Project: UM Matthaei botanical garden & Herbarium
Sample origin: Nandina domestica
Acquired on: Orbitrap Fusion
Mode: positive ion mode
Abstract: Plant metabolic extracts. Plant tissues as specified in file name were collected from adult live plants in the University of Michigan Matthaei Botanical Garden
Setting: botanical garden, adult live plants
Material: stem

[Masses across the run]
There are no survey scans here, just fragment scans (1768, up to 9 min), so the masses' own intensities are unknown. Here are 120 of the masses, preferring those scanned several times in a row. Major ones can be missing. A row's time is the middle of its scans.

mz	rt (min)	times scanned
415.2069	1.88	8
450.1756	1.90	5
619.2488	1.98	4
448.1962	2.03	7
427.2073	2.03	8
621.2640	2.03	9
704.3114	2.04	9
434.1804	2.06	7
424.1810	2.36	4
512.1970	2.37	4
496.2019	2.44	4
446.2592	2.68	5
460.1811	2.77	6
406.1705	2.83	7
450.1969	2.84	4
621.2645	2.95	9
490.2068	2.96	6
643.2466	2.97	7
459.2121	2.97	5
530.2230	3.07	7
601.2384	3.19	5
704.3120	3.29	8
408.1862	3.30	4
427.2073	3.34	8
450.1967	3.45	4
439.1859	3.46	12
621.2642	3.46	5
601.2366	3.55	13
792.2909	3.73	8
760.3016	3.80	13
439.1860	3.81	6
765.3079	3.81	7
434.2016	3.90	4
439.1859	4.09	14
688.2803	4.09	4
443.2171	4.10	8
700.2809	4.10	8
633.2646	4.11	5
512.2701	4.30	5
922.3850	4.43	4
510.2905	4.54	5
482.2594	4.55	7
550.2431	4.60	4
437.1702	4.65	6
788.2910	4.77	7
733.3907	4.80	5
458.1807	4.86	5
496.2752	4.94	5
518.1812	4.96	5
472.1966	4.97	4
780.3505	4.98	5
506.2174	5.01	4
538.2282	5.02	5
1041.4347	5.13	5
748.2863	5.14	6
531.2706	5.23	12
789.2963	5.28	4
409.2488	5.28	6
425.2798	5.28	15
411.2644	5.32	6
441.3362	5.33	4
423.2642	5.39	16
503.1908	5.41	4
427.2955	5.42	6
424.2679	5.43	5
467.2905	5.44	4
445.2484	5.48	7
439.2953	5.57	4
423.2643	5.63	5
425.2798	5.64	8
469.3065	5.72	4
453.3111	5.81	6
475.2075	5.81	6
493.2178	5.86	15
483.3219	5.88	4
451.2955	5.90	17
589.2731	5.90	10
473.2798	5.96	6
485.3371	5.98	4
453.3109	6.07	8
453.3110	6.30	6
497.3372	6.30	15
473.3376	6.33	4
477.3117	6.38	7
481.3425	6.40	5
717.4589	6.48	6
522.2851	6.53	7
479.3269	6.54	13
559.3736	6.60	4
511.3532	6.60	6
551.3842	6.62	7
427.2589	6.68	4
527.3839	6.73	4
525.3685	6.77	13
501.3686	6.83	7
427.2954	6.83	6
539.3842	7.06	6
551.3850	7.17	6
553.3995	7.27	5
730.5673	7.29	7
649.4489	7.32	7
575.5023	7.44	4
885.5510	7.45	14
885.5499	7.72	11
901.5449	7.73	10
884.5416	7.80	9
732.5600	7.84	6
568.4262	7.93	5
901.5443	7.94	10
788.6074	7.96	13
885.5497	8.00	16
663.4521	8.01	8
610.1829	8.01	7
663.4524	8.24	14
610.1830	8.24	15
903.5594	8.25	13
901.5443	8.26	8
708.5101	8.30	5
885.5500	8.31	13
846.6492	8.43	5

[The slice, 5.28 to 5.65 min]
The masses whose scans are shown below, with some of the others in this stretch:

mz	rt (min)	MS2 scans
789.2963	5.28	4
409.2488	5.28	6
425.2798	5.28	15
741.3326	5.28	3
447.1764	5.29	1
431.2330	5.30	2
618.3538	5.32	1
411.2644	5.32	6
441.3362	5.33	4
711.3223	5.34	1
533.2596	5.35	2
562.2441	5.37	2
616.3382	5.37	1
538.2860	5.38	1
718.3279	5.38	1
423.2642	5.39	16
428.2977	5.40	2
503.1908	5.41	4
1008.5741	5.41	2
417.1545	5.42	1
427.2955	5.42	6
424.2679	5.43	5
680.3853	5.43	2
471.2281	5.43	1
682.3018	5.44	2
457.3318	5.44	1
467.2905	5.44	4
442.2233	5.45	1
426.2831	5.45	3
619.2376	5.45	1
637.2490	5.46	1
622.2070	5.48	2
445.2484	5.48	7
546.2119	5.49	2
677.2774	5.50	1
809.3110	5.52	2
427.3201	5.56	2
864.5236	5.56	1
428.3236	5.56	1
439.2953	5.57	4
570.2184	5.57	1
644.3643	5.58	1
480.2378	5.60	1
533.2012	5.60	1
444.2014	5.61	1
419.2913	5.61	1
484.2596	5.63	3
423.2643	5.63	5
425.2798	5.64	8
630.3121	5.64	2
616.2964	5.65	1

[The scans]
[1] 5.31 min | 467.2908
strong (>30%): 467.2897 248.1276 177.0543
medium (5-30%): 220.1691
Composition C28H39N2O4+; not identified further.
Fragment ions: 467.2897 precursor; 248.1276 C14H18NO3+; 220.1691 C14H22NO+

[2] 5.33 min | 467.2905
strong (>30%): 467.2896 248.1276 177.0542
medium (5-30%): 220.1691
Composition C28H39N2O4+; not identified further.
Fragment ions: 467.2896 precursor; 248.1276 C14H18NO3+; 220.1691 C14H22NO+

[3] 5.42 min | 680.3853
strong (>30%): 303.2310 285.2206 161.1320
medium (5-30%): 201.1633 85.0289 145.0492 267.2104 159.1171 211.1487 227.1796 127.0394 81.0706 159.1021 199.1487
Ion C32H58NO14+, likely [M+NH4]+ of C32H54O14; structure open. Likely class: Prenol lipids.
Fragment ions: 303.2310 C20H31O2+; 285.2206 C20H29O+; 267.2104 C20H27+; 227.1796 C17H23+; 211.1487 C16H19+; 201.1633 C15H21+; 199.1487 C15H19+; 161.1320 C12H17+; 159.1171 C12H15+; 159.1021 C8H15O3+; 145.0492 C6H9O4+; 127.0394 C6H7O3+; 85.0289 C4H5O2+; 81.0706 C6H9+

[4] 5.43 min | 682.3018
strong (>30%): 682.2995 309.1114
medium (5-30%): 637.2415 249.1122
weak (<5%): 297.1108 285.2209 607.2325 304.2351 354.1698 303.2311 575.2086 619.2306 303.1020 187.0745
Likely Beclabuvir, COc1ccc2c(c1)C1CC1(C(=O)N1C3CCC1CN(C)C3)Cn1c-2c(C2CCCCC2)c2ccc(C(=O)NS(=O)(=O)N(C)C)cc21 (C36H45N5O5S, [M+Na]+).
Fragment ions: 682.2995 precursor; 607.2325 C33H36N4NaO4S+ loss of C3H9NO; 303.2311 C20H31O2+; 285.2209 C20H29O+

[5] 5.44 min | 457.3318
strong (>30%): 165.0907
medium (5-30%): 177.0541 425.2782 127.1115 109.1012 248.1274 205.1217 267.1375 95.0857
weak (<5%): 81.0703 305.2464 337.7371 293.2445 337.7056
Tentative composition C29H45O4+.
Fragment ions: 305.2464 C20H33O2+; 205.1217 C13H17O2+; 165.0907 C10H13O2+; 127.1115 C8H15O+; 109.1012 C8H13+; 95.0857 C7H11+; 81.0703 C6H9+

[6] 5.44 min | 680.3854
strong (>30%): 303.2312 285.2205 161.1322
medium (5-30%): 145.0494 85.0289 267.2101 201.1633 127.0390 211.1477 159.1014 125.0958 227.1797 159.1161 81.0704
Ion C32H58NO14+, likely [M+NH4]+ of C32H54O14; structure open. Likely class: Prenol lipids.
Fragment ions: 303.2312 C20H31O2+; 285.2205 C20H29O+; 267.2101 C20H27+; 227.1797 C17H23+; 211.1477 C16H19+; 201.1633 C15H21+; 161.1322 C12H17+; 159.1161 C12H15+; 159.1014 C8H15O3+; 145.0494 C6H9O4+; 127.0390 C6H7O3+; 125.0958 C8H13O+; 85.0289 C4H5O2+; 81.0704 C6H9+

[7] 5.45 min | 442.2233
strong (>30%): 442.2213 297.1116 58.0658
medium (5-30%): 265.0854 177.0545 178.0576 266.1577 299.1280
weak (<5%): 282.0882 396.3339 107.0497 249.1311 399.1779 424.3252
Tentative composition C25H32NO6+. A better scan would help confirm this.
Fragment ions: 442.2213 precursor; 299.1280 C18H19O4+; 297.1116 C18H17O4+; 265.0854 C17H13O3+; 107.0497 C7H7O+; 58.0658 C3H8N+

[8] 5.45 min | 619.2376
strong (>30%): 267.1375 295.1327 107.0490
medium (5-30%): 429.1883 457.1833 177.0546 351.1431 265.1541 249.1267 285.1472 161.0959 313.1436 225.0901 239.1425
Composition C31H39O13+; not identified further.
Fragment ions: 351.1431 C18H23O7+; 313.1436 C19H21O4+; 295.1327 C19H19O3+; 285.1472 C18H21O3+; 267.1375 C18H19O2+; 249.1267 C18H17O+; 239.1425 C17H19O+; 225.0901 C15H13O2+; 161.0959 C11H13O+; 107.0490 C7H7O+

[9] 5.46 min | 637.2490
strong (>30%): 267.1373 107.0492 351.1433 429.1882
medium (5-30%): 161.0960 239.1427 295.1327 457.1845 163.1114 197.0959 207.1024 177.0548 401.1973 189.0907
Composition C31H41O14+; not identified further.
Fragment ions: 457.1845 C25H29O8+; 351.1433 C18H23O7+; 295.1327 C19H19O3+; 267.1373 C18H19O2+; 239.1427 C17H19O+; 197.0959 C14H13O+; 189.0907 C12H13O2+; 163.1114 C11H15O+; 161.0960 C11H13O+; 107.0492 C7H7O+

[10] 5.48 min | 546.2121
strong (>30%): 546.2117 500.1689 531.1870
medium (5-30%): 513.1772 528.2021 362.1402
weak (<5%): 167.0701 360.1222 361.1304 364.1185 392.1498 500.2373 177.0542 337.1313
Precursor ion composition C31H32NO8+; no structure assigned.
Fragment ions: 546.2117 precursor; 531.1870 C30H29NO8+•; 528.2021 C31H30NO7+ loss of H2O; 513.1772 C30H27NO7+•; 500.1689 C29H26NO7+ loss of C2H6O; 392.1498 C23H22NO5+; 364.1185 C21H18NO5+; 360.1222 C22H18NO4+; 167.0701 C9H11O3+

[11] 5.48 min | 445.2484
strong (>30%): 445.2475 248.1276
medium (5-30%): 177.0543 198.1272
Tentative composition C28H33N2O3+. Likely class: Cinnamic acids and derivatives.
Fragment ions: 445.2475 precursor; 248.1276 C14H18NO3+; 198.1272 C14H16N+

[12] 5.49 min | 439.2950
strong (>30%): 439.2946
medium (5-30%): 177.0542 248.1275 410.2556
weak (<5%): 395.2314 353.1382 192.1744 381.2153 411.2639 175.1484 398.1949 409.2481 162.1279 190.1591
Tentative composition C27H39N2O3+.
Fragment ions: 439.2946 precursor; 411.2639 C25H35N2O3+ loss of C2H4; 410.2556 C25H34N2O3+•; 409.2481 C25H33N2O3+ loss of C2H6; 395.2314 C24H31N2O3+ loss of C3H8; 248.1275 C14H18NO3+; 192.1744 C13H22N+; 190.1591 C13H20N+; 175.1484 C13H19+; 162.1279 C11H16N+

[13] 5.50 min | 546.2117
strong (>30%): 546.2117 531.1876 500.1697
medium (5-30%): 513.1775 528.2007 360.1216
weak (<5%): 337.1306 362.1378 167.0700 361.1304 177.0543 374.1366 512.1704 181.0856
Level 4: C31H32NO8+.
Fragment ions: 546.2117 precursor; 531.1876 C30H29NO8+•; 528.2007 C31H30NO7+ loss of H2O; 513.1775 C30H27NO7+•; 512.1704 C30H26NO7+; 500.1697 C29H26NO7+ loss of C2H6O; 362.1378 C22H20NO4+; 360.1216 C22H18NO4+; 181.0856 C10H13O3+; 167.0700 C9H11O3+

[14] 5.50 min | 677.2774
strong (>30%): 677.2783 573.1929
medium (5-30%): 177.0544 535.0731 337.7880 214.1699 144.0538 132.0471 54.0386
Tentative composition C32H46NaO14+.
Fragment ions: 677.2783 precursor; 573.1929 C27H34NaO12+

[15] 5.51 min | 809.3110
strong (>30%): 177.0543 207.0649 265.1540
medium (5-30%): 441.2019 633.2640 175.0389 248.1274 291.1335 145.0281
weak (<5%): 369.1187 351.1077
Tentative composition C41H49N2O15+.
Fragment ions: 633.2640 C31H41N2O12+; 441.2019 C24H29N2O6+; 291.1335 C15H19N2O4+; 265.1540 C14H21N2O3+; 248.1274 C14H18NO3+; 207.0649 C11H11O4+; 175.0389 C10H7O3+; 145.0281 C9H5O2+

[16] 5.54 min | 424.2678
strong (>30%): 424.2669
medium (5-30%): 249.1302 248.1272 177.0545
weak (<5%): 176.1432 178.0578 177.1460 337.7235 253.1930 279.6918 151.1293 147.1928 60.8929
Composition C26H35N2O3+; not identified further. The selected precursor is its M+1 isotope peak.

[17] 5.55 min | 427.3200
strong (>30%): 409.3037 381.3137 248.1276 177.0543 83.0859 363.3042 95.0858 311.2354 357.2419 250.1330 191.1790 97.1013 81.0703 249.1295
Composition C28H43O3+; not identified further.
Fragment ions: 381.3137 C27H41O+ loss of CH2O2; 363.3042 C27H39+ loss of CH2O2 + H2O; 357.2419 C23H33O3+ loss of C5H10; 191.1790 C14H23+; 97.1013 C7H13+; 95.0858 C7H11+; 83.0859 C6H11+; 81.0703 C6H9+

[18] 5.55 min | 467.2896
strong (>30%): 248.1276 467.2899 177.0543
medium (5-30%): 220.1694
Composition C28H39N2O4+; not identified further.
Fragment ions: 467.2899 precursor; 248.1276 C14H18NO3+; 220.1694 C14H22NO+

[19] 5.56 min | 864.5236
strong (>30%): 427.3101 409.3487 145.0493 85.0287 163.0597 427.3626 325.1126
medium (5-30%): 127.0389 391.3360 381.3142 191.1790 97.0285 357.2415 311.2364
Tentative composition C43H76NO16+. The selected precursor is its M+2 isotope peak.

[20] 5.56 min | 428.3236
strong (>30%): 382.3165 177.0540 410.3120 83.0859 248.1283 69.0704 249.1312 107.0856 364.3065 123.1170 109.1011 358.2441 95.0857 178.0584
Composition C28H43O3+; not identified further. The selected precursor is its M+1 isotope peak.

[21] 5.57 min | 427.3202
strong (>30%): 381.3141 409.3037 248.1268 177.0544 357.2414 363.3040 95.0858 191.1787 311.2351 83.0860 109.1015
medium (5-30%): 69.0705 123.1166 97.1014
Composition C28H43O3+; not identified further.
Fragment ions: 381.3141 C27H41O+ loss of CH2O2; 363.3040 C27H39+ loss of CH2O2 + H2O; 357.2414 C23H33O3+ loss of C5H10; 191.1787 C14H23+; 123.1166 C9H15+; 109.1015 C8H13+; 97.1014 C7H13+; 95.0858 C7H11+; 83.0860 C6H11+; 69.0705 C5H9+

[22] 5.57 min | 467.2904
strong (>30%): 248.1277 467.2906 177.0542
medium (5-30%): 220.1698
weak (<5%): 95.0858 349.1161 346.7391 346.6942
Composition C28H39N2O4+; not identified further.
Fragment ions: 467.2906 precursor; 248.1277 C14H18NO3+; 220.1698 C14H22NO+; 95.0858 C7H11+

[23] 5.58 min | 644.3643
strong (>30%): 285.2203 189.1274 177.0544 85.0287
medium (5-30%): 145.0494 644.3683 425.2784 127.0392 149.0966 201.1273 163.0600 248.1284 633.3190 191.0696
Ion C32H54NO12+, likely [M+NH4]+ of C32H50O12; structure open. Likely class: Prenol lipids.
Fragment ions: 644.3683 precursor; 285.2203 C20H29O+; 248.1284 C14H18NO3+; 201.1273 C14H17O+; 191.0696 C11H11O3+; 189.1274 C13H17O+; 163.0600 C6H11O5+; 149.0966 C10H13O+; 145.0494 C6H9O4+; 127.0392 C6H7O3+; 85.0287 C4H5O2+
Candidates for C32H50O12 [M+NH4]+, with the chance of each: CC(C)c1cc2c(cc1OC1OC(CO)C(O)C(O)C1OC1OC(CO)C(O)C(O)C1O)C1(C)CCC(O)C(C)(C)C1CC2 0.10; none of these 0.90

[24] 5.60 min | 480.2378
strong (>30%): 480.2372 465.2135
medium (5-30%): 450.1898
Tentative composition C28H34NO6+.
Fragment ions: 480.2372 precursor; 465.2135 C27H31NO6+•; 450.1898 C26H28NO6+ loss of C2H6
Candidates for C28H33NO6 [M+H]+, with the chance of each: COc1cc(C=C(c2ccc(N(C)C)cc2)c2cc(OC)c(OC)c(OC)c2)cc(OC)c1OC 0.11; none of these 0.89

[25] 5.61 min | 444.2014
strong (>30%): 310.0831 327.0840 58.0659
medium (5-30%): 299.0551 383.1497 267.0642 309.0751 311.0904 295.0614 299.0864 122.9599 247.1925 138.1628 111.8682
Tentative composition C24H30NO7+.
Fragment ions: 383.1497 C22H23O6+ loss of C2H7NO; 311.0904 C18H15O5+; 310.0831 C18H14O5+•; 299.0551 C16H11O6+; 267.0642 C16H11O4+

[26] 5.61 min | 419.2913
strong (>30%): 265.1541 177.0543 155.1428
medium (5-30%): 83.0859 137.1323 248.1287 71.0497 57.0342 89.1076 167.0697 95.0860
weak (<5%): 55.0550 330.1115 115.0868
Tentative composition C24H39N2O4+.
Fragment ions: 265.1541 C14H21N2O3+; 248.1287 C14H18NO3+; 167.0697 C9H11O3+; 155.1428 C10H19O+; 137.1323 C10H17+; 95.0860 C7H11+; 89.1076 C4H13N2+; 83.0859 C6H11+; 71.0497 C4H7O+; 57.0342 C3H5O+; 55.0550 C4H7+
Candidates for C24H38N2O4 [M+H]+, with the chance of each: 2-(decanoylamino)-6-[(2-phenylacetyl)amino]hexanoic acid, CCCCCCCCCC(=O)NC(CCCCNC(=O)Cc1ccccc1)C(=O)O 0.38; none of these 0.62

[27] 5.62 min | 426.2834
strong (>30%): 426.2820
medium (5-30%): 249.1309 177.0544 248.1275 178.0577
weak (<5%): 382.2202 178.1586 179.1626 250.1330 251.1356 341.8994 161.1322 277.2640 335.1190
Composition C26H37N2O3+; not identified further. The selected precursor is its M+1 isotope peak.

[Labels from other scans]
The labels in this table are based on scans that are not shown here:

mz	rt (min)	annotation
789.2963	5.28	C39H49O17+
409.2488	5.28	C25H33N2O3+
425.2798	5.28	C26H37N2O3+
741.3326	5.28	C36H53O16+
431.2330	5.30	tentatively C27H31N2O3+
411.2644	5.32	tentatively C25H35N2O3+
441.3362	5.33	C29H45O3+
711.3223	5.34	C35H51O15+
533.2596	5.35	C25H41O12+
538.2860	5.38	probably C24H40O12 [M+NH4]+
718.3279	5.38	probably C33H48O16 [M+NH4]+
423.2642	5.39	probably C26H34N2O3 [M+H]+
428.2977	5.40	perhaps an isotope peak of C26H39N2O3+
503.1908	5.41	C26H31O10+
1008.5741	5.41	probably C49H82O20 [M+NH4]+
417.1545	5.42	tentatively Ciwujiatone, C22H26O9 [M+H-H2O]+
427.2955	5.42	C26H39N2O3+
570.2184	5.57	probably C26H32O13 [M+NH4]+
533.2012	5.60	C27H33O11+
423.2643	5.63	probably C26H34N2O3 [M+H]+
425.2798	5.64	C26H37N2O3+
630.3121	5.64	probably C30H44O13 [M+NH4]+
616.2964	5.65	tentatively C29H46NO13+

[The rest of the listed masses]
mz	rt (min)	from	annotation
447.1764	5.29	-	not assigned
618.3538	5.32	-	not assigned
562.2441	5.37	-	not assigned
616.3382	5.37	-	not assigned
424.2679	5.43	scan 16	perhaps an isotope peak of C26H35N2O3+
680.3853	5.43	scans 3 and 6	probably C32H54O14 [M+NH4]+
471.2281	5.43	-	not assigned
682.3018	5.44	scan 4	likely Beclabuvir, C36H45N5O5S [M+Na]+
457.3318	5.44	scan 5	tentatively C29H45O4+
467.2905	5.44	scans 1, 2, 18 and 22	C28H39N2O4+
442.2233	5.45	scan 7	tentatively C25H32NO6+
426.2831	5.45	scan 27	perhaps an isotope peak of C26H37N2O3+
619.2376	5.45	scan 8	C31H39O13+
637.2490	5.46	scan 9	C31H41O14+
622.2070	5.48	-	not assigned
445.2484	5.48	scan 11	tentatively C28H33N2O3+
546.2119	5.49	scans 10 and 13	C31H32NO8+
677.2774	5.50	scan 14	tentatively C32H46NaO14+
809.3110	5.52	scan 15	tentatively C41H49N2O15+
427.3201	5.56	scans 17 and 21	C28H43O3+
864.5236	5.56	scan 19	perhaps an isotope peak of C43H76NO16+
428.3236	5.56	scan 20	perhaps an isotope peak of C28H43O3+
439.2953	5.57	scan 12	tentatively C27H39N2O3+
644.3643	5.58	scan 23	probably C32H50O12 [M+NH4]+
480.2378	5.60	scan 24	tentatively C28H34NO6+
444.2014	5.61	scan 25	tentatively C24H30NO7+
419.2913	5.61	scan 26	tentatively C24H39N2O4+
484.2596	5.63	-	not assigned